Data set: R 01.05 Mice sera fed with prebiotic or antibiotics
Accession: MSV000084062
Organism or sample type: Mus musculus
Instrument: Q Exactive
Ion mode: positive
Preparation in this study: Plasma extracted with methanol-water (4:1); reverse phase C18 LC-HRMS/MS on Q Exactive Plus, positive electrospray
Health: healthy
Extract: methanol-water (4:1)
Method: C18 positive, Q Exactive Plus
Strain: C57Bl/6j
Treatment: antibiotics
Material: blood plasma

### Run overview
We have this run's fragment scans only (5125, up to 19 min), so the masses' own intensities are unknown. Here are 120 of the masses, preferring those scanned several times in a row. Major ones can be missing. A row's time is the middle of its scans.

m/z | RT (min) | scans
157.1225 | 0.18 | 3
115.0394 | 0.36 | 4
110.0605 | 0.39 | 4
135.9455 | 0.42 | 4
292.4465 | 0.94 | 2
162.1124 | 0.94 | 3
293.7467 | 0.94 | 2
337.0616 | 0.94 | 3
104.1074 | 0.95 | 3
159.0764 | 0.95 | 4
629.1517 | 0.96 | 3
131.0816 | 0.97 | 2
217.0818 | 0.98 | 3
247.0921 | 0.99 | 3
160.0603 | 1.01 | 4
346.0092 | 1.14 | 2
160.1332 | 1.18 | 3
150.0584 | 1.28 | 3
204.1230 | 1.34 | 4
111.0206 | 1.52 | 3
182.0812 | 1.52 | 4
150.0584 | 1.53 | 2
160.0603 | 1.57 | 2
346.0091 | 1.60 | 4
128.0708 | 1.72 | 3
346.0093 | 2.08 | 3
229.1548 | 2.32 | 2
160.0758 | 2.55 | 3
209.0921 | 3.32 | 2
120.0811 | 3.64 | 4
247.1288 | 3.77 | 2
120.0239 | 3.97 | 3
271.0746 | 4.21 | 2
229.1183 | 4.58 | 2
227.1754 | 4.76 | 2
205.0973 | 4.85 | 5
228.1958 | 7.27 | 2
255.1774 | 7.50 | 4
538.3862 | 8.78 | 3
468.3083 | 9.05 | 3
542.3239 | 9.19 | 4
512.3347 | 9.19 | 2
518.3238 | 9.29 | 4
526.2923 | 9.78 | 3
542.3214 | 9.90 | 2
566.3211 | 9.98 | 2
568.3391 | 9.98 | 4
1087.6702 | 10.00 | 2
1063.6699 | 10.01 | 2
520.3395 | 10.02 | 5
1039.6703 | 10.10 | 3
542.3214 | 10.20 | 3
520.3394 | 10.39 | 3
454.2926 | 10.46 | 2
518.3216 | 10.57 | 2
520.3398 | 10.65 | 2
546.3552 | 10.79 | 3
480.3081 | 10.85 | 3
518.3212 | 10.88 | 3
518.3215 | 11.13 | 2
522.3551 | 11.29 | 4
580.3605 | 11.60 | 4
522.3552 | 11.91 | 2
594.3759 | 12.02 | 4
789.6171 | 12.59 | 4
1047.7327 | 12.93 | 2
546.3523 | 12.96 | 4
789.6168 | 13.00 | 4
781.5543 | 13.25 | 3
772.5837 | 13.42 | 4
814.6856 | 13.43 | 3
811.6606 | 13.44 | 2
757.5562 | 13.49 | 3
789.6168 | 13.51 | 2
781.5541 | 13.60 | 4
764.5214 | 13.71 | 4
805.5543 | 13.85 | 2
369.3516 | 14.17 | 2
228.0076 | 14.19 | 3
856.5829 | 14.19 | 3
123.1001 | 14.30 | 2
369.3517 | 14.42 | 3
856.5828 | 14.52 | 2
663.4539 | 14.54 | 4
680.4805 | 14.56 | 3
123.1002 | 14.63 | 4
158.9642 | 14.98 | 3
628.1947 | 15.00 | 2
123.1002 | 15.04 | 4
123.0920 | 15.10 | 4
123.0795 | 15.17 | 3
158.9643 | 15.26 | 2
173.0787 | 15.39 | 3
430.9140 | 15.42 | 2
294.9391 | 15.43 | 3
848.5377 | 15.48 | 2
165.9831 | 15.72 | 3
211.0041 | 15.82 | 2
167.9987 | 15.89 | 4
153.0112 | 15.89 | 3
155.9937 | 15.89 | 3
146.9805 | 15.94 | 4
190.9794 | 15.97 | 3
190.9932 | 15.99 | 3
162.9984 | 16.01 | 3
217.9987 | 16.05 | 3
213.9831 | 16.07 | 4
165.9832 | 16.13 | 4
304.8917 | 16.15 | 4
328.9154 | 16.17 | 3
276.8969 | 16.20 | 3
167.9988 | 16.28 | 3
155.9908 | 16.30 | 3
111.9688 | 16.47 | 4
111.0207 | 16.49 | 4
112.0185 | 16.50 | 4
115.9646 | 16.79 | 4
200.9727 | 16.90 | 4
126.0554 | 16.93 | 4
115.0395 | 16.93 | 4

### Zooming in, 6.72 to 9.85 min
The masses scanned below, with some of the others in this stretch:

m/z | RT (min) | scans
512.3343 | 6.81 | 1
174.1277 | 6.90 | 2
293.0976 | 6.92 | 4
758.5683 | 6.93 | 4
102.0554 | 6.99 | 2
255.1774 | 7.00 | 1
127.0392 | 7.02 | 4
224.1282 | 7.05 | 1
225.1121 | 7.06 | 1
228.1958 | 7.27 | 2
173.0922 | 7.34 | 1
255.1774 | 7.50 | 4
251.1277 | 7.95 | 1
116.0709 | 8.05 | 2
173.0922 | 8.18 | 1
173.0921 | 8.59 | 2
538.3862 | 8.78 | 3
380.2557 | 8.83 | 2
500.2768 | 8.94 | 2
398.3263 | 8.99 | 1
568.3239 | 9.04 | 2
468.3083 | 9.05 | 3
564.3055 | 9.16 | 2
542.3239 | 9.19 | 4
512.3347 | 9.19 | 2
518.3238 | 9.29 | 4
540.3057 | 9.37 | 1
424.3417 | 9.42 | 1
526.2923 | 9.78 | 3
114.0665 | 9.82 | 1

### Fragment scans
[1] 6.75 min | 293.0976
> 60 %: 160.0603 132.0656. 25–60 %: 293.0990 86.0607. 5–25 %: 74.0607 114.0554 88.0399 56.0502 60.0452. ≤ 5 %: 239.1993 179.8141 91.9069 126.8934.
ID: EDTA, C10H16N2O8, [M+H]+, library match (level 2). SMILES O=C(O)CN(CCN(CC(=O)O)CC(=O)O)CC(=O)O. (Carboxylic acids and derivatives).
Assigned peaks:
  56.0502 C3H6N+
  60.0452 C2H6NO+
  74.0607 C3H8NO+
  86.0607 C4H8NO+
  88.0399 C3H6NO2+
  114.0554 C5H8NO2+ (C5H9NO6 lost)
  132.0656 C5H10NO3+ (C5H7NO5 lost)
  160.0603 C6H10NO4+ (C4H7NO4 lost)
  293.0990 C10H17N2O8+ (precursor)

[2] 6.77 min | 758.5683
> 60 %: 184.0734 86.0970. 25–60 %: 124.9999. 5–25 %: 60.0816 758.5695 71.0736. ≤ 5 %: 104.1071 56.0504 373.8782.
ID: PC 34:2, C42H80NO8P, [M+H]+; phosphatidylcholine by its class-specific fragments.
Assigned peaks:
  56.0504 C3H6N+
  60.0816 C3H10N+
  86.0970 C5H12N+
  104.1071 C5H14NO+
  124.9999 C2H6O4P+
  184.0734 C5H15NO4P+
  758.5695 C42H81NO8P+ (precursor)

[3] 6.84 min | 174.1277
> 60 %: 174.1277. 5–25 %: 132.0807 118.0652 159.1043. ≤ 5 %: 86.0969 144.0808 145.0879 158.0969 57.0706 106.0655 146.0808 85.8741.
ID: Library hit: 2,2,4-Trimethyl-1,2-dihydroquinoline; C12H15N; [M+H]+; CC1=CC(C)(C)Nc2ccccc21. Belongs to Quinolines and derivatives.
Assigned peaks:
  118.0652 C8H8N+ (C4H8 lost)
  132.0807 C9H10N+ (C3H6 lost)
  144.0808 C10H10N+ (C2H6 lost)
  158.0969 C11H12N+ (CH4 lost)
  159.1043 C11H13N+•
  174.1277 C12H16N+ (precursor)

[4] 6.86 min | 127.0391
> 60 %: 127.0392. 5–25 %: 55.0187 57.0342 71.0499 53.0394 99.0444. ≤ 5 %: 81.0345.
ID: The ion is C6H7O3+. Confidence 1.00. Class: Pyrans.
Assigned peaks:
  53.0394 C4H5+ (C2H2O3 lost)
  55.0187 C3H3O+ (C3H4O2 lost)
  57.0342 C3H5O+ (C3H2O2 lost)
  71.0499 C4H7O+ (C2O2 lost)
  81.0345 C5H5O+ (CH2O2 lost)
  99.0444 C5H7O2+ (CO lost)
  127.0392 C6H7O3+ (precursor)

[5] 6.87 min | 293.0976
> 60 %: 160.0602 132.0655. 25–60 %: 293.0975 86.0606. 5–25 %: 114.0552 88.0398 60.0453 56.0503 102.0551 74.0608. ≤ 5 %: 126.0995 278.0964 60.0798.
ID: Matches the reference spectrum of EDTA. Formula C10H16N2O8, ion [M+H]+, structure O=C(O)CN(CCN(CC(=O)O)CC(=O)O)CC(=O)O. Belongs to Organic acids and derivatives / Carboxylic acids and derivatives.
Assigned peaks:
  56.0503 C3H6N+
  60.0453 C2H6NO+
  74.0608 C3H8NO+
  86.0606 C4H8NO+
  88.0398 C3H6NO2+
  102.0551 C4H8NO2+ (C6H9NO6 lost)
  114.0552 C5H8NO2+ (C5H9NO6 lost)
  132.0655 C5H10NO3+ (C5H7NO5 lost)
  160.0602 C6H10NO4+ (C4H7NO4 lost)
  293.0975 C10H17N2O8+ (precursor)

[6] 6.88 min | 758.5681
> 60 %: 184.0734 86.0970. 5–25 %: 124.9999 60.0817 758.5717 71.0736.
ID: Fragments are those of a phosphatidylcholine. Mass fits PC 34:2, C42H80NO8P, as [M+H]+.
Assigned peaks:
  60.0817 C3H10N+
  86.0970 C5H12N+
  124.9999 C2H6O4P+
  184.0734 C5H15NO4P+
  758.5717 C42H81NO8P+ (precursor)

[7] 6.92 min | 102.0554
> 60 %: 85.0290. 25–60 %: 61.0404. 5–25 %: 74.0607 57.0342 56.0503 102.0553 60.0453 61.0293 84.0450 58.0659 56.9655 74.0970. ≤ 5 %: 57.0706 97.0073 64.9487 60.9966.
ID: The ion is C4H8NO2+. Confidence 0.92.
Assigned peaks:
  56.0503 C3H6N+ (CH2O2 lost)
  57.0342 C3H5O+ (CH3NO lost)
  58.0659 C3H8N+ (CO2 lost)
  60.0453 C2H6NO+ (C2H2O lost)
  61.0293 C2H5O2+ (C2H3N lost)
  74.0607 C3H8NO+ (CO lost)
  84.0450 C4H6NO+ (H2O lost)
  85.0290 C4H5O2+ (NH3 lost)
  102.0553 C4H8NO2+ (precursor)

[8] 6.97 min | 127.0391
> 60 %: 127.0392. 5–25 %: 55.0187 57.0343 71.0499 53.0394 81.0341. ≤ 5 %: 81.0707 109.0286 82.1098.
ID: The ion is C6H7O3+. Confidence 1.00. Class: Pyrans.
Assigned peaks:
  53.0394 C4H5+ (C2H2O3 lost)
  55.0187 C3H3O+ (C3H4O2 lost)
  57.0343 C3H5O+ (C3H2O2 lost)
  71.0499 C4H7O+ (C2O2 lost)
  81.0341 C5H5O+ (CH2O2 lost)
  109.0286 C6H5O2+ (H2O lost)
  127.0392 C6H7O3+ (precursor)

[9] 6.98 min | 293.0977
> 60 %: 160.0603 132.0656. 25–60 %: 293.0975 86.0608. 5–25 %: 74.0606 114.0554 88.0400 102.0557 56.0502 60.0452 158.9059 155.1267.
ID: Neutral formula C10H16N2O8 ([M+H]+); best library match EDTA, SMILES O=C(O)CN(CCN(CC(=O)O)CC(=O)O)CC(=O)O. Isomers are not excluded. (Organic acids and derivatives > Carboxylic acids and derivatives).
Assigned peaks:
  56.0502 C3H6N+
  60.0452 C2H6NO+
  74.0606 C3H8NO+
  86.0608 C4H8NO+
  88.0400 C3H6NO2+
  102.0557 C4H8NO2+ (C6H9NO6 lost)
  114.0554 C5H8NO2+ (C5H9NO6 lost)
  132.0656 C5H10NO3+ (C5H7NO5 lost)
  160.0603 C6H10NO4+ (C4H7NO4 lost)
  293.0975 C10H17N2O8+ (precursor)

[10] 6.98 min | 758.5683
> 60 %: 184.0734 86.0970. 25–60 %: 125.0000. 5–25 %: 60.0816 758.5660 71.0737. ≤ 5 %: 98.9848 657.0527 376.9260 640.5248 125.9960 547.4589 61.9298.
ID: Lipid: PC 34:2 (C42H80NO8P, [M+H]+).
Assigned peaks:
  60.0816 C3H10N+
  86.0970 C5H12N+
  125.0000 C2H6O4P+
  184.0734 C5H15NO4P+
  758.5660 C42H81NO8P+ (precursor)

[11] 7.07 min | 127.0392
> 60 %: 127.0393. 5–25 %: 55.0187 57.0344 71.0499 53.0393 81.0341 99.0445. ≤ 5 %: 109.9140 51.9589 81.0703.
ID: The ion is C6H7O3+. Confidence 1.00. Class: Pyrans.
Assigned peaks:
  53.0393 C4H5+ (C2H2O3 lost)
  55.0187 C3H3O+ (C3H4O2 lost)
  57.0344 C3H5O+ (C3H2O2 lost)
  71.0499 C4H7O+ (C2O2 lost)
  81.0341 C5H5O+ (CH2O2 lost)
  99.0445 C5H7O2+ (CO lost)
  127.0393 C6H7O3+ (precursor)

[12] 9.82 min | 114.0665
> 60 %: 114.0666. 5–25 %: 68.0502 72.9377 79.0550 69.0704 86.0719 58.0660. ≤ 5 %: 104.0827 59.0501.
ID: Tentative composition C4H8N3O+.

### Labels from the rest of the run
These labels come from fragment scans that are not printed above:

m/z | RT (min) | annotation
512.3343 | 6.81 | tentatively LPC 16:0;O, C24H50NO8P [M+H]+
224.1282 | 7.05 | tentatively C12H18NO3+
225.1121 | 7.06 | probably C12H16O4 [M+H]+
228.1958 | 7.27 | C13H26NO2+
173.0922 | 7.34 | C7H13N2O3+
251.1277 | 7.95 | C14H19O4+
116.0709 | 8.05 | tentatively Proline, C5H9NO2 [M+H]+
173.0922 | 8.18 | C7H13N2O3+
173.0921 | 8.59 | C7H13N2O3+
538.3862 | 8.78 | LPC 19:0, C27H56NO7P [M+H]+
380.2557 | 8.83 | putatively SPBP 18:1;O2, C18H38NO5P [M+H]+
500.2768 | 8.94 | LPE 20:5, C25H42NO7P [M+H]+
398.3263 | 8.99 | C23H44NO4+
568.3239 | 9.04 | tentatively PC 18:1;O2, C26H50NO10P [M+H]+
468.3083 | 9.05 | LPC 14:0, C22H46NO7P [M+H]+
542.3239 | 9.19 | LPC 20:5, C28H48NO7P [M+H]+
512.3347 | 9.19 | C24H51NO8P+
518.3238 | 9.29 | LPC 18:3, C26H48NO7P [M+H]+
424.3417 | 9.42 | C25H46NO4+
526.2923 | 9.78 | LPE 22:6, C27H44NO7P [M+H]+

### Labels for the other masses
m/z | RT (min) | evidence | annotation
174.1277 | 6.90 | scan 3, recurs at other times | putatively 2,2,4-Trimethyl-1,2-dihydroquinoline, C12H15N [M+H]+, usually a lab contaminant (perhaps background, or a peak's tail)
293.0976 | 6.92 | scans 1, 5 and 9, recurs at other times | putatively EDTA, C10H16N2O8 [M+H]+, usually a lab contaminant (perhaps background, or a peak's tail)
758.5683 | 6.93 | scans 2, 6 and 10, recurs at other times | PC 34:2, C42H80NO8P [M+H]+ (perhaps background, or a peak's tail)
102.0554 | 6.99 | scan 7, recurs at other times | C4H8NO2+ (perhaps background, or a peak's tail)
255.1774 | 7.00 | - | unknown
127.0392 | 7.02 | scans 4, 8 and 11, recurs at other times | C6H7O3+ (perhaps background, or a peak's tail)
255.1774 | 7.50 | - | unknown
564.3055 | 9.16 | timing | probably [M+Na]+ of the molecule that gives 542.3239 (LPC 20:5)
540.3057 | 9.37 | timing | probably [M+Na]+ of the molecule that gives 518.3238 (LPC 18:3)
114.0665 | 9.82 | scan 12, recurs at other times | tentatively C4H8N3O+ (perhaps background, or a peak's tail)

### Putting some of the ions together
- At 9.19 min, 2 masses probably come from one molecule, LPC 20:5 (C28H48NO7P): 542.3239 [M+H]+ and 564.3055 [M+Na]+.
- At 9.29 min, 2 masses probably come from one molecule, LPC 18:3 (C26H48NO7P): 518.3238 [M+H]+ and 540.3057 [M+Na]+.